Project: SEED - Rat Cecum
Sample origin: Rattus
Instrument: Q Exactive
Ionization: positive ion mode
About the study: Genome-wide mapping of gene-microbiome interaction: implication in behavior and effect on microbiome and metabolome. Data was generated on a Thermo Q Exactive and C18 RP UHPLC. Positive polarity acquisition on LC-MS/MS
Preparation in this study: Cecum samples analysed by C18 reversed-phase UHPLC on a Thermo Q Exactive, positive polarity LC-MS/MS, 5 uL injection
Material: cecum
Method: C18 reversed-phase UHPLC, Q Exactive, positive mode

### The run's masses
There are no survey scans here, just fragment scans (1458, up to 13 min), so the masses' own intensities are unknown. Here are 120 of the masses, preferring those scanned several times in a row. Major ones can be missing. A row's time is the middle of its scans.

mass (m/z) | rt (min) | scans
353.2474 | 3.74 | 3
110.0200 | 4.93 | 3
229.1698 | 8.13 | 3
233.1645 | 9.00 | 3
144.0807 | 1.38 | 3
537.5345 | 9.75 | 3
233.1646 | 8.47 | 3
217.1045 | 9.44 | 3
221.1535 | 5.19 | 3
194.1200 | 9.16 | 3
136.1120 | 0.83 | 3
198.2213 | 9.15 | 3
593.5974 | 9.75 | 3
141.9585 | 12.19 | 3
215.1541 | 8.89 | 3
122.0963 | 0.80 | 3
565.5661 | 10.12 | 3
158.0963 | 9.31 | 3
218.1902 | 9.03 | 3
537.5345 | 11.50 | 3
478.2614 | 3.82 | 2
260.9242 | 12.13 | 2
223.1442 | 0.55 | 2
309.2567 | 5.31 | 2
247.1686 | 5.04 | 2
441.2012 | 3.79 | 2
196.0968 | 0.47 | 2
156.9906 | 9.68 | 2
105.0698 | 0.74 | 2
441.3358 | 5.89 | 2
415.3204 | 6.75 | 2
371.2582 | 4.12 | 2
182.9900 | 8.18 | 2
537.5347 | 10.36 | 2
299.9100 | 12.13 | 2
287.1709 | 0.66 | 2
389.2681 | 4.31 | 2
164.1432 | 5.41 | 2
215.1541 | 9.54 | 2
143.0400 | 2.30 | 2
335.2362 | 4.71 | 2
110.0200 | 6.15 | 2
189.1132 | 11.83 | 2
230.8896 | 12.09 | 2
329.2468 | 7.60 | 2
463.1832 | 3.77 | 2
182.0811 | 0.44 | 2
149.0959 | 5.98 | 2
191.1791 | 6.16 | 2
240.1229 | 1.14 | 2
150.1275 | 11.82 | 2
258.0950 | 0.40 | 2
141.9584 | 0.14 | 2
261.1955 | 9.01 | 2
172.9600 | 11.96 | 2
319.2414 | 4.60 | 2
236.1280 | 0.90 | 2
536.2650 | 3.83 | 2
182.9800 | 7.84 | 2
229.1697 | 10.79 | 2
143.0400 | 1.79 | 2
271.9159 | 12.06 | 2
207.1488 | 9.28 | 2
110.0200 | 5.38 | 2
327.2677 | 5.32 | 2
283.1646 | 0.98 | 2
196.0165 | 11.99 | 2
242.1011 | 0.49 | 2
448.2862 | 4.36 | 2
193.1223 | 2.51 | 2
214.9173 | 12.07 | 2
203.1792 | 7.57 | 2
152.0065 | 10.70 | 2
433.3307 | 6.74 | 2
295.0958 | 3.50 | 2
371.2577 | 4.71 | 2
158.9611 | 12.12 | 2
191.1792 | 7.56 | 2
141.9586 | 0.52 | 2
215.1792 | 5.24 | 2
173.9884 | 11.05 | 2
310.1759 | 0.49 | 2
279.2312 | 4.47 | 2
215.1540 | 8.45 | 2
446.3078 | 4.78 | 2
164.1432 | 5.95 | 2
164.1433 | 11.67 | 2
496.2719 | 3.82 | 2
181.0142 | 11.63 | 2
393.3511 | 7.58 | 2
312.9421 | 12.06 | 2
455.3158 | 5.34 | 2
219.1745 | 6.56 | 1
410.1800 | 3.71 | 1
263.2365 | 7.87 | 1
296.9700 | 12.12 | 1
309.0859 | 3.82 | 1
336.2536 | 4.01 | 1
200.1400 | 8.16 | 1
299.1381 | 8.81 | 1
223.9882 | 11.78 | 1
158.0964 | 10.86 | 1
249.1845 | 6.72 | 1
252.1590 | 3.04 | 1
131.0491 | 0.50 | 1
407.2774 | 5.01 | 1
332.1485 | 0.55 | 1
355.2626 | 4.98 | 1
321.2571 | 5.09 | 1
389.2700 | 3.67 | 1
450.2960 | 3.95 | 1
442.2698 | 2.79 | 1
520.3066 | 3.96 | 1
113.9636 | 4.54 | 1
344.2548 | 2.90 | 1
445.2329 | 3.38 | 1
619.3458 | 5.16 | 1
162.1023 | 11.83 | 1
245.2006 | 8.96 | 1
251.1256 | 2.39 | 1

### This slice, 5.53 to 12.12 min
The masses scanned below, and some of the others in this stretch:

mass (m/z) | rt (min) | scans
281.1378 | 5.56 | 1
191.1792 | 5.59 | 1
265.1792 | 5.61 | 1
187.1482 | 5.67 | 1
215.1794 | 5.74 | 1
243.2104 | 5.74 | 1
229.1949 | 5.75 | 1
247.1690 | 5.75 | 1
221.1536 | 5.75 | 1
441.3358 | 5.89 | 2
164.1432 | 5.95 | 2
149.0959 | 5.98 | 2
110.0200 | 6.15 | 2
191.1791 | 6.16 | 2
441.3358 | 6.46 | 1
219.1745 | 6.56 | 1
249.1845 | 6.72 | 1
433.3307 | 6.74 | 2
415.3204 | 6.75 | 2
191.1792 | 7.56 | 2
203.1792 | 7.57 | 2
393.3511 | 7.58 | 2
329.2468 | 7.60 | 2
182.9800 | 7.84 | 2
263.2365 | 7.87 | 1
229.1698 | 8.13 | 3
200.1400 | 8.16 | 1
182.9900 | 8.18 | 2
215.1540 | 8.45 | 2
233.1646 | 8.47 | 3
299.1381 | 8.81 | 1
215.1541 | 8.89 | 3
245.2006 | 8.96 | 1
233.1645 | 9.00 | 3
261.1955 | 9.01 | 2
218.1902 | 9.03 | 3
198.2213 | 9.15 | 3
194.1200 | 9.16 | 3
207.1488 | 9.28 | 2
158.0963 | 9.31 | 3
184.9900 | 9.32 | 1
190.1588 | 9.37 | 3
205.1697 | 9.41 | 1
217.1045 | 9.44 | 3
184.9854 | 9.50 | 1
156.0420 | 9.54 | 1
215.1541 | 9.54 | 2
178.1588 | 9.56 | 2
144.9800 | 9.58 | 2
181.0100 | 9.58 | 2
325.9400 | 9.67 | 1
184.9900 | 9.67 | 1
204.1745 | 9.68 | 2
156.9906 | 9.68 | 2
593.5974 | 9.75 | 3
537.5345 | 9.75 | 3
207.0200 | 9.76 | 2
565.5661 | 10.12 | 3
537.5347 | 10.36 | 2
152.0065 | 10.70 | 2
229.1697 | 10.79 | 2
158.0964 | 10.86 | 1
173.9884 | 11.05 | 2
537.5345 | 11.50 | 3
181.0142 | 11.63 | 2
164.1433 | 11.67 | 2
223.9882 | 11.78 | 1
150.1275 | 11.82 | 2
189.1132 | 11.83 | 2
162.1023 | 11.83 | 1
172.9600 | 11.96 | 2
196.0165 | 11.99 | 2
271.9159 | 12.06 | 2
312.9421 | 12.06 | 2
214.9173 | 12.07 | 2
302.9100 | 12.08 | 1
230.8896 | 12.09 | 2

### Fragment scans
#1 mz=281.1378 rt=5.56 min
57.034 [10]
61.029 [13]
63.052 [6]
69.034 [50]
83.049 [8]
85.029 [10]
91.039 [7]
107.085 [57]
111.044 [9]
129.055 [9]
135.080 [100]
The ion is C15H21O5+. Confidence 1.00.
Peak assignments: m/z 57.034 C3H5O+ | m/z 61.029 C2H5O2+ | m/z 69.034 C4H5O+ | m/z 83.049 C5H7O+ | m/z 85.029 C4H5O2+ | m/z 91.039 C3H7O3+ | m/z 107.085 C8H11+ | m/z 111.044 C6H7O2+ | m/z 129.055 C6H9O3+ | m/z 135.080 C9H11O+
Chance of each structure for C15H22O6 [M+H-H2O]+: Cc1ccc(C2OC(CO)C(O)C(C(O)CO)O2)cc1C 27% | Cc1ccc(C2OCC(O)C(C(O)C(O)CO)O2)cc1C 9% | Cc1ccc(C2OCC(O)C(C(O)C(O)CO)O2)c(C)c1 7% | something else 57%

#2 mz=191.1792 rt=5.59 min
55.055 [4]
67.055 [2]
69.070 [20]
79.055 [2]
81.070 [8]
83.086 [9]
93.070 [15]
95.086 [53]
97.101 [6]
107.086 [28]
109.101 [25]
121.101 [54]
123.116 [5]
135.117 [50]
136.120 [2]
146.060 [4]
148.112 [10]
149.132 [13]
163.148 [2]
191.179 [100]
The ion is C14H23+. Confidence 1.00.
Peak assignments: m/z 55.055 C4H7+ | m/z 69.070 C5H9+ | m/z 81.070 C6H9+ | m/z 83.086 C6H11+ | m/z 93.070 C7H9+ | m/z 95.086 C7H11+ | m/z 97.101 C7H13+ | m/z 107.086 C8H11+ | m/z 109.101 C8H13+ | m/z 121.101 C9H13+ | m/z 123.116 C9H15+ | m/z 135.117 C10H15+ | m/z 149.132 C11H17+ | m/z 191.179 C14H23+ precursor

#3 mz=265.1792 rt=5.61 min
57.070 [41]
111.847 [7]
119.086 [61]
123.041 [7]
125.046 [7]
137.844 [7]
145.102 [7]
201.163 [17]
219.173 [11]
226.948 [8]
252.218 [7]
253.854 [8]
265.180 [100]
Likely formula C16H24O3 ([M+H]+, ion C16H25O3+). Confidence 0.82.
Peak assignments: m/z 57.070 C4H9+ | m/z 119.086 C9H11+ | m/z 145.102 C11H13+ | m/z 201.163 C15H21+ | m/z 219.173 C15H23O+ | m/z 265.180 C16H25O3+ precursor

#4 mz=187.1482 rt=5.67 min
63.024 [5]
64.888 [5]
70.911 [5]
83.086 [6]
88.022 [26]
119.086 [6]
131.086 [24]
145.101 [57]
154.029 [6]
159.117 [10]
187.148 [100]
The ion is C14H19+. Confidence 1.00.
Peak assignments: m/z 63.024 C5H3+ | m/z 83.086 C6H11+ | m/z 119.086 C9H11+ | m/z 131.086 C10H11+ | m/z 145.101 C11H13+ | m/z 159.117 C12H15+ | m/z 187.148 C14H19+ precursor

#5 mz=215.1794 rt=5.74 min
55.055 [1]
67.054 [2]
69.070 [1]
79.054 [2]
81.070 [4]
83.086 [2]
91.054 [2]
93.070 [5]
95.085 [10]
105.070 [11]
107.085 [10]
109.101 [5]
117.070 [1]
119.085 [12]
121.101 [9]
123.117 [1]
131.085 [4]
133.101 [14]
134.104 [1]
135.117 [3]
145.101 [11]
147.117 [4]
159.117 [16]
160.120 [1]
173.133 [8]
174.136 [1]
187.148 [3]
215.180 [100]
The ion is C16H23+. Confidence 1.00.
Peak assignments: m/z 55.055 C4H7+ | m/z 67.054 C5H7+ | m/z 69.070 C5H9+ | m/z 79.054 C6H7+ | m/z 81.070 C6H9+ | m/z 83.086 C6H11+ | m/z 91.054 C7H7+ | m/z 93.070 C7H9+ | m/z 95.085 C7H11+ | m/z 105.070 C8H9+ | m/z 107.085 C8H11+ | m/z 109.101 C8H13+ | m/z 117.070 C9H9+ | m/z 119.085 C9H11+ | m/z 121.101 C9H13+ | m/z 123.117 C9H15+ | m/z 131.085 C10H11+ | m/z 133.101 C10H13+ | m/z 135.117 C10H15+ | m/z 145.101 C11H13+ | m/z 147.117 C11H15+ | m/z 159.117 C12H15+ | m/z 173.133 C13H17+ | m/z 187.148 C14H19+ | m/z 215.180 C16H23+ precursor

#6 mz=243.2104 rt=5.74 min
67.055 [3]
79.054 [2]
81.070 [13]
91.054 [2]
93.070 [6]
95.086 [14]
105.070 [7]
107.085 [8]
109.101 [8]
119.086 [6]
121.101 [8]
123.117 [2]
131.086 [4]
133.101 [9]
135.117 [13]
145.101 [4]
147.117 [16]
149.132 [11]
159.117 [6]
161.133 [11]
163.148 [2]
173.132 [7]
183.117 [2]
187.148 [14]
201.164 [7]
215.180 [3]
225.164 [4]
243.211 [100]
The ion is C18H27+. Confidence 1.00.
Peak assignments: m/z 67.055 C5H7+ | m/z 79.054 C6H7+ | m/z 81.070 C6H9+ | m/z 91.054 C7H7+ | m/z 93.070 C7H9+ | m/z 95.086 C7H11+ | m/z 105.070 C8H9+ | m/z 107.085 C8H11+ | m/z 109.101 C8H13+ | m/z 119.086 C9H11+ | m/z 121.101 C9H13+ | m/z 123.117 C9H15+ | m/z 131.086 C10H11+ | m/z 133.101 C10H13+ | m/z 135.117 C10H15+ | m/z 145.101 C11H13+ | m/z 147.117 C11H15+ | m/z 149.132 C11H17+ | m/z 159.117 C12H15+ | m/z 161.133 C12H17+ | m/z 163.148 C12H19+ | m/z 173.132 C13H17+ | m/z 187.148 C14H19+ | m/z 201.164 C15H21+ | m/z 215.180 C16H23+ | m/z 243.211 C18H27+ precursor

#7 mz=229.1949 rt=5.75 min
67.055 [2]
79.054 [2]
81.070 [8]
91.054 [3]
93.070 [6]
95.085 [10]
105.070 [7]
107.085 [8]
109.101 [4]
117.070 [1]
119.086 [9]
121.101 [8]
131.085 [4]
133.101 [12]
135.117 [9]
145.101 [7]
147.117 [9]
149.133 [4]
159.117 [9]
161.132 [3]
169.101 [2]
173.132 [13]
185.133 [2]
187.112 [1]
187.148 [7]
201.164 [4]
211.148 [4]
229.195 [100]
The ion is C17H25+. Confidence 0.99.
Peak assignments: m/z 67.055 C5H7+ | m/z 79.054 C6H7+ | m/z 81.070 C6H9+ | m/z 91.054 C7H7+ | m/z 93.070 C7H9+ | m/z 95.085 C7H11+ | m/z 105.070 C8H9+ | m/z 107.085 C8H11+ | m/z 109.101 C8H13+ | m/z 117.070 C9H9+ | m/z 119.086 C9H11+ | m/z 121.101 C9H13+ | m/z 131.085 C10H11+ | m/z 133.101 C10H13+ | m/z 135.117 C10H15+ | m/z 145.101 C11H13+ | m/z 147.117 C11H15+ | m/z 149.133 C11H17+ | m/z 159.117 C12H15+ | m/z 161.132 C12H17+ | m/z 173.132 C13H17+ | m/z 185.133 C14H17+ | m/z 187.148 C14H19+ | m/z 201.164 C15H21+ | m/z 229.195 C17H25+ precursor

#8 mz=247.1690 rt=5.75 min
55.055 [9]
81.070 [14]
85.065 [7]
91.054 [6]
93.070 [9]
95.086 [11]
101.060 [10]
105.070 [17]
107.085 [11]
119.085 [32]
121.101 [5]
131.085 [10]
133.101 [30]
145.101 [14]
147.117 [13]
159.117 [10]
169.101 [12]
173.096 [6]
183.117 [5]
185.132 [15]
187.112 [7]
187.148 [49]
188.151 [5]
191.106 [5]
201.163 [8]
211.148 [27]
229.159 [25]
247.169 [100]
The ion is C16H23O2+. Possibly formed in the source. Confidence 1.00.
Peak assignments: m/z 55.055 C4H7+ | m/z 81.070 C6H9+ | m/z 85.065 C5H9O+ | m/z 91.054 C7H7+ | m/z 93.070 C7H9+ | m/z 95.086 C7H11+ | m/z 101.060 C5H9O2+ | m/z 105.070 C8H9+ | m/z 107.085 C8H11+ | m/z 119.085 C9H11+ | m/z 121.101 C9H13+ | m/z 131.085 C10H11+ | m/z 133.101 C10H13+ | m/z 145.101 C11H13+ | m/z 147.117 C11H15+ | m/z 159.117 C12H15+ | m/z 169.101 C13H13+ | m/z 173.096 C12H13O+ | m/z 183.117 C14H15+ | m/z 185.132 C14H17+ | m/z 187.112 C13H15O+ | m/z 187.148 C14H19+ | m/z 191.106 C12H15O2+ | m/z 201.163 C15H21+ | m/z 211.148 C16H19+ | m/z 229.159 C16H21O+ | m/z 247.169 C16H23O2+ precursor

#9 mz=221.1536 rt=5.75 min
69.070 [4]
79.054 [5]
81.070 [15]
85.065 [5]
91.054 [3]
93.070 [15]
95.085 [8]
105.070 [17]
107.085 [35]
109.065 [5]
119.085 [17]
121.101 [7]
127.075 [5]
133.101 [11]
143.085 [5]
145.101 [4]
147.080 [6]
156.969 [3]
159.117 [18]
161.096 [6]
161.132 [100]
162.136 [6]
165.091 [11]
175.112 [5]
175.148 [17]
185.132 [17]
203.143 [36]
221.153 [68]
The ion is C14H21O2+. Confidence 1.00.
Peak assignments: m/z 69.070 C5H9+ | m/z 79.054 C6H7+ | m/z 81.070 C6H9+ | m/z 85.065 C5H9O+ | m/z 93.070 C7H9+ | m/z 95.085 C7H11+ | m/z 105.070 C8H9+ | m/z 107.085 C8H11+ | m/z 109.065 C7H9O+ | m/z 119.085 C9H11+ | m/z 121.101 C9H13+ | m/z 127.075 C7H11O2+ | m/z 133.101 C10H13+ | m/z 143.085 C11H11+ | m/z 147.080 C10H11O+ | m/z 159.117 C12H15+ | m/z 161.096 C11H13O+ | m/z 161.132 C12H17+ | m/z 165.091 C10H13O2+ | m/z 175.112 C12H15O+ | m/z 175.148 C13H19+ | m/z 185.132 C14H17+ | m/z 203.143 C14H19O+ | m/z 221.153 C14H21O2+ precursor

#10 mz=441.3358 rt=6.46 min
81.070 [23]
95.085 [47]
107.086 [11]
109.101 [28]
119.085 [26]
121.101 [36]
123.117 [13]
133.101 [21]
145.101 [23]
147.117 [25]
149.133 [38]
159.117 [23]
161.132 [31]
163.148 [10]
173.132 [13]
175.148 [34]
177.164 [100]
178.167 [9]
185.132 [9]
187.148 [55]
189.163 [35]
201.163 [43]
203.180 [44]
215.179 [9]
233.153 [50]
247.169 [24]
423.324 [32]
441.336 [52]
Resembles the [M+H]+ spectrum of Betulonic acid (C=C(C)C1CCC2(C(=O)O)CCC3(C)C(CCC4C5(C)CCC(=O)C(C)(C)C5CCC43C)C12, m/z 455.3520); the precursor differs by -CH2. Likely C29H44O3, observed as [M+H]+. Most simply one CH2 fewer (demethylated form or lower homolog), position undetermined. The formula is firmer than the structure.
Peak assignments: m/z 81.070 C6H9+ | m/z 95.085 C7H11+ | m/z 107.086 C8H11+ | m/z 109.101 C8H13+ | m/z 119.085 C9H11+ | m/z 121.101 C9H13+ | m/z 123.117 C9H15+ | m/z 133.101 C10H13+ | m/z 145.101 C11H13+ | m/z 147.117 C11H15+ | m/z 149.133 C11H17+ | m/z 159.117 C12H15+ | m/z 161.132 C12H17+ | m/z 163.148 C12H19+ | m/z 173.132 C13H17+ | m/z 175.148 C13H19+ | m/z 177.164 C13H21+ | m/z 185.132 C14H17+ | m/z 187.148 C14H19+ | m/z 189.163 C14H21+ | m/z 201.163 C15H21+ | m/z 203.180 C15H23+ | m/z 215.179 C16H23+ | m/z 233.153 C15H21O2+ | m/z 423.324 C29H43O2+ | m/z 441.336 C29H45O3+ precursor

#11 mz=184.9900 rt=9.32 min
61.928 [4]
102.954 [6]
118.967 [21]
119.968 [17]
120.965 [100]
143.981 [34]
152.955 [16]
Reads as inorganic or metal-containing ion. Confidence 0.80.

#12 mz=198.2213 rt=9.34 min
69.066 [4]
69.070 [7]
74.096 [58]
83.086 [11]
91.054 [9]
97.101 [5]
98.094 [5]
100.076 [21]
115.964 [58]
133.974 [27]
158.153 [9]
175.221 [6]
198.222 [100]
Tentative composition C13H28N+.

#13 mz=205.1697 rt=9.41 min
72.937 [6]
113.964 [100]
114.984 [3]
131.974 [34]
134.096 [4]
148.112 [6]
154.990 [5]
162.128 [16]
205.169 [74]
The ion is C13H21N2+. This scan alone may not settle the call.

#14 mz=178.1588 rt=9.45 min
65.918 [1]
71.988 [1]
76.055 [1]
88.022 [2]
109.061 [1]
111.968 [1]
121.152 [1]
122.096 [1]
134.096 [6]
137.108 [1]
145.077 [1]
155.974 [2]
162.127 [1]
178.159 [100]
Likely formula C12H19N ([M+H]+, ion C12H20N+).

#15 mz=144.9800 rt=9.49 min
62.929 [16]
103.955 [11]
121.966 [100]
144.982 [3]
Reads as inorganic or metal-containing ion. This scan alone may not settle the call. Confidence 0.78.

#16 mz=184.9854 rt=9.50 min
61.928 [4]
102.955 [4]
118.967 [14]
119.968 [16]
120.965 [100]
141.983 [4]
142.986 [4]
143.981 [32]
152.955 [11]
Reads as inorganic or metal-containing ion. Confidence 0.80.

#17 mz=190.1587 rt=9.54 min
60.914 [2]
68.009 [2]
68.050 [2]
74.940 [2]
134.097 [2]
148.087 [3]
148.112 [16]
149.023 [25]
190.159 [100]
The ion is C13H20N+.

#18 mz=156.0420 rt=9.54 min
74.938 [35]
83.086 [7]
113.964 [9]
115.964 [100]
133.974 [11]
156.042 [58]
Reads as inorganic or metal-containing ion. This scan alone may not settle the call. Confidence 0.78.

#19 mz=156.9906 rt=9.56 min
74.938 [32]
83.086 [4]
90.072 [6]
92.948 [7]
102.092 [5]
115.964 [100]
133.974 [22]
Reads as inorganic or metal-containing ion. Confidence 0.80.

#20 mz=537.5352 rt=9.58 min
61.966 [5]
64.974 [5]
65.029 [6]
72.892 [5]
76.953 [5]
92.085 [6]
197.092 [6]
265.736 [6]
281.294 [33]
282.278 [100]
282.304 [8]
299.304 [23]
Likely N-[2-(hexadecanoylamino)ethyl]hexadecanamide, CCCCCCCCCCCCCCCC(=O)NCCNC(=O)CCCCCCCCCCCCCCC or a close isomer (C34H68N2O2, [M+H]+). Confidence 0.71.
Peak assignments: m/z 281.294 C18H37N2+ | m/z 282.278 C18H36NO+ | m/z 299.304 C18H39N2O+

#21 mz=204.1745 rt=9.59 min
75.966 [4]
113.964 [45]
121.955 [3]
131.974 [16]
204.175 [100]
Tentative composition C14H22N+. This scan alone may not settle the call.

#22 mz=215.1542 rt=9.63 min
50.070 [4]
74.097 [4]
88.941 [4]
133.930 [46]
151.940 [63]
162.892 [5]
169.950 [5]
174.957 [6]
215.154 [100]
Tentative composition C14H19N2+. This ion alone may not settle the call.

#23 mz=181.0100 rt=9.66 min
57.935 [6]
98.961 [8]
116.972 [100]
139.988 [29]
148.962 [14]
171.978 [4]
Reads as inorganic or metal-containing ion. Confidence 0.80.

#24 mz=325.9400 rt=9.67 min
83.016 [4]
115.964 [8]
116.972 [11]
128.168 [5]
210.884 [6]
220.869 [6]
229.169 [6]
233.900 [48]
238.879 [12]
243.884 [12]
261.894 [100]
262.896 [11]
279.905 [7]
Reads as inorganic or metal-containing ion. Confidence 0.80.

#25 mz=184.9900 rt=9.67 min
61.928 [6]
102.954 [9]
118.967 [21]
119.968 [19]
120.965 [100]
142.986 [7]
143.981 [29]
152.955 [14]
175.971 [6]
Reads as inorganic or metal-containing ion. Confidence 0.80.

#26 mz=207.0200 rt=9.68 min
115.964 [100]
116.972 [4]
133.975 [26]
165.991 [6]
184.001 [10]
Reads as inorganic or metal-containing ion. This scan alone may not settle the call. Confidence 0.78.

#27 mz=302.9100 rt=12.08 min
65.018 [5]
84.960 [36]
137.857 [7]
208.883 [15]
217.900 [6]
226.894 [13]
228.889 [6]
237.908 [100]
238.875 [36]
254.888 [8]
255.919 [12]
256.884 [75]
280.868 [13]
Reads as inorganic or metal-containing ion. Confidence 0.80.

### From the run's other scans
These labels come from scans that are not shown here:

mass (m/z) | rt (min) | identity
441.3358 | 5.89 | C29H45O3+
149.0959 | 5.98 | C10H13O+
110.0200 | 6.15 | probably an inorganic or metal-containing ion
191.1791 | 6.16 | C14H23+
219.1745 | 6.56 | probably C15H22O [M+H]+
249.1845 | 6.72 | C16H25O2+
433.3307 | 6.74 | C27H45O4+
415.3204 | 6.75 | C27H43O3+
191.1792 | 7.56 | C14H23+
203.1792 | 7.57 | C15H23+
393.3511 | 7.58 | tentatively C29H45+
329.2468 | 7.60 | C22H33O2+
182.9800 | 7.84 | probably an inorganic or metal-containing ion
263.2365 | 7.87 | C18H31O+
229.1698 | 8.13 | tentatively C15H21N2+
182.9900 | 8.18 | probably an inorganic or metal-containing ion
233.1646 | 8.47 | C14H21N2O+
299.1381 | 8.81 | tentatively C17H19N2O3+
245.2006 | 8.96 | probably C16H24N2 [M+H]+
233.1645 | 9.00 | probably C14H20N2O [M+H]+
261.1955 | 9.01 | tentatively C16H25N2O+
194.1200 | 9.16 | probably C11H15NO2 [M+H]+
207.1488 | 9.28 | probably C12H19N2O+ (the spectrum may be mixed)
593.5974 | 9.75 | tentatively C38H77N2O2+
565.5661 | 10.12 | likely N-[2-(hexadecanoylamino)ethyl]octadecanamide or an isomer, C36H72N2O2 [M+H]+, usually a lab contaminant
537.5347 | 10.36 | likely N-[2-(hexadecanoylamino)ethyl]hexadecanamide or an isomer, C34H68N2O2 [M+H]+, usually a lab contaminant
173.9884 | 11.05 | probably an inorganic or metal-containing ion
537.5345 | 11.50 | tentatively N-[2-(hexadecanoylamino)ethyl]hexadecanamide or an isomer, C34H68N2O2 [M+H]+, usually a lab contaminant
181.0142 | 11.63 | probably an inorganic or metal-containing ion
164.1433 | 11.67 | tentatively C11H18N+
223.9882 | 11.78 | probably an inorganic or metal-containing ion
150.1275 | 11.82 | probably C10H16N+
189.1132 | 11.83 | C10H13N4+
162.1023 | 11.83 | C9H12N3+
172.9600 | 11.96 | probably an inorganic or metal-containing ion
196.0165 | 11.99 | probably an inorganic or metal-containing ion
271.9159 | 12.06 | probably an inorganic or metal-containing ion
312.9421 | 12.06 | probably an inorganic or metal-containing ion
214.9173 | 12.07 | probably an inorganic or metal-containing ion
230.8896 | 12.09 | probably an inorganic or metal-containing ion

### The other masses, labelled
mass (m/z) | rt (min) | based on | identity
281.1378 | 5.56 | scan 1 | C15H21O5+
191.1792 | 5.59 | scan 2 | C14H23+
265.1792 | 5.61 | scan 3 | probably C16H24O3 [M+H]+
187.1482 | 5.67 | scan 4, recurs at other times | C14H19+ (perhaps background, or a peak's tail)
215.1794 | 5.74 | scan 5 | C16H23+
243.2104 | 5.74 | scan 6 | C18H27+
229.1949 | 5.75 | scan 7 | C17H25+
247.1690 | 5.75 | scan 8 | C16H23O2+
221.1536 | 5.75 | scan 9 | C14H21O2+
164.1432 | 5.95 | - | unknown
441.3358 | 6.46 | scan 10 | probably C29H44O3 [M+H]+
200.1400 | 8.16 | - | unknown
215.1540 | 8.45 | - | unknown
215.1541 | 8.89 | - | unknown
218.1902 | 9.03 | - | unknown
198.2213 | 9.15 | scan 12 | tentatively C13H28N+
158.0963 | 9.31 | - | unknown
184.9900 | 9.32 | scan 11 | probably an inorganic or metal-containing ion
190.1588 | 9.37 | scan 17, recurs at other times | probably C13H20N+ (perhaps background, or a peak's tail)
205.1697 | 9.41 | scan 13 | probably C13H21N2+
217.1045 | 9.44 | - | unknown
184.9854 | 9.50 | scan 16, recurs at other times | probably an inorganic or metal-containing ion (perhaps background, or a peak's tail)
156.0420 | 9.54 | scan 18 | probably an inorganic or metal-containing ion
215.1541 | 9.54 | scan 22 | tentatively C14H19N2+
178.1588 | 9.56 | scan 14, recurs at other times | probably C12H19N [M+H]+ (perhaps background, or a peak's tail)
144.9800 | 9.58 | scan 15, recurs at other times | probably an inorganic or metal-containing ion (perhaps background, or a peak's tail)
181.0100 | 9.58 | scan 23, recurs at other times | probably an inorganic or metal-containing ion (perhaps background, or a peak's tail)
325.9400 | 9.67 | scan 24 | probably an inorganic or metal-containing ion
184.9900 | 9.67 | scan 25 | probably an inorganic or metal-containing ion
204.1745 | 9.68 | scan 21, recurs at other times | tentatively C14H22N+ (perhaps background, or a peak's tail)
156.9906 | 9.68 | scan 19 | probably an inorganic or metal-containing ion
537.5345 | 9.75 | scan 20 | likely N-[2-(hexadecanoylamino)ethyl]hexadecanamide or an isomer, C34H68N2O2 [M+H]+, usually a lab contaminant
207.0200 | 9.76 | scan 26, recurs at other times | probably an inorganic or metal-containing ion (perhaps background, or a peak's tail)
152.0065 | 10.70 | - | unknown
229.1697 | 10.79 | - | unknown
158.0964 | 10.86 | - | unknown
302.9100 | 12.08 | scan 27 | probably an inorganic or metal-containing ion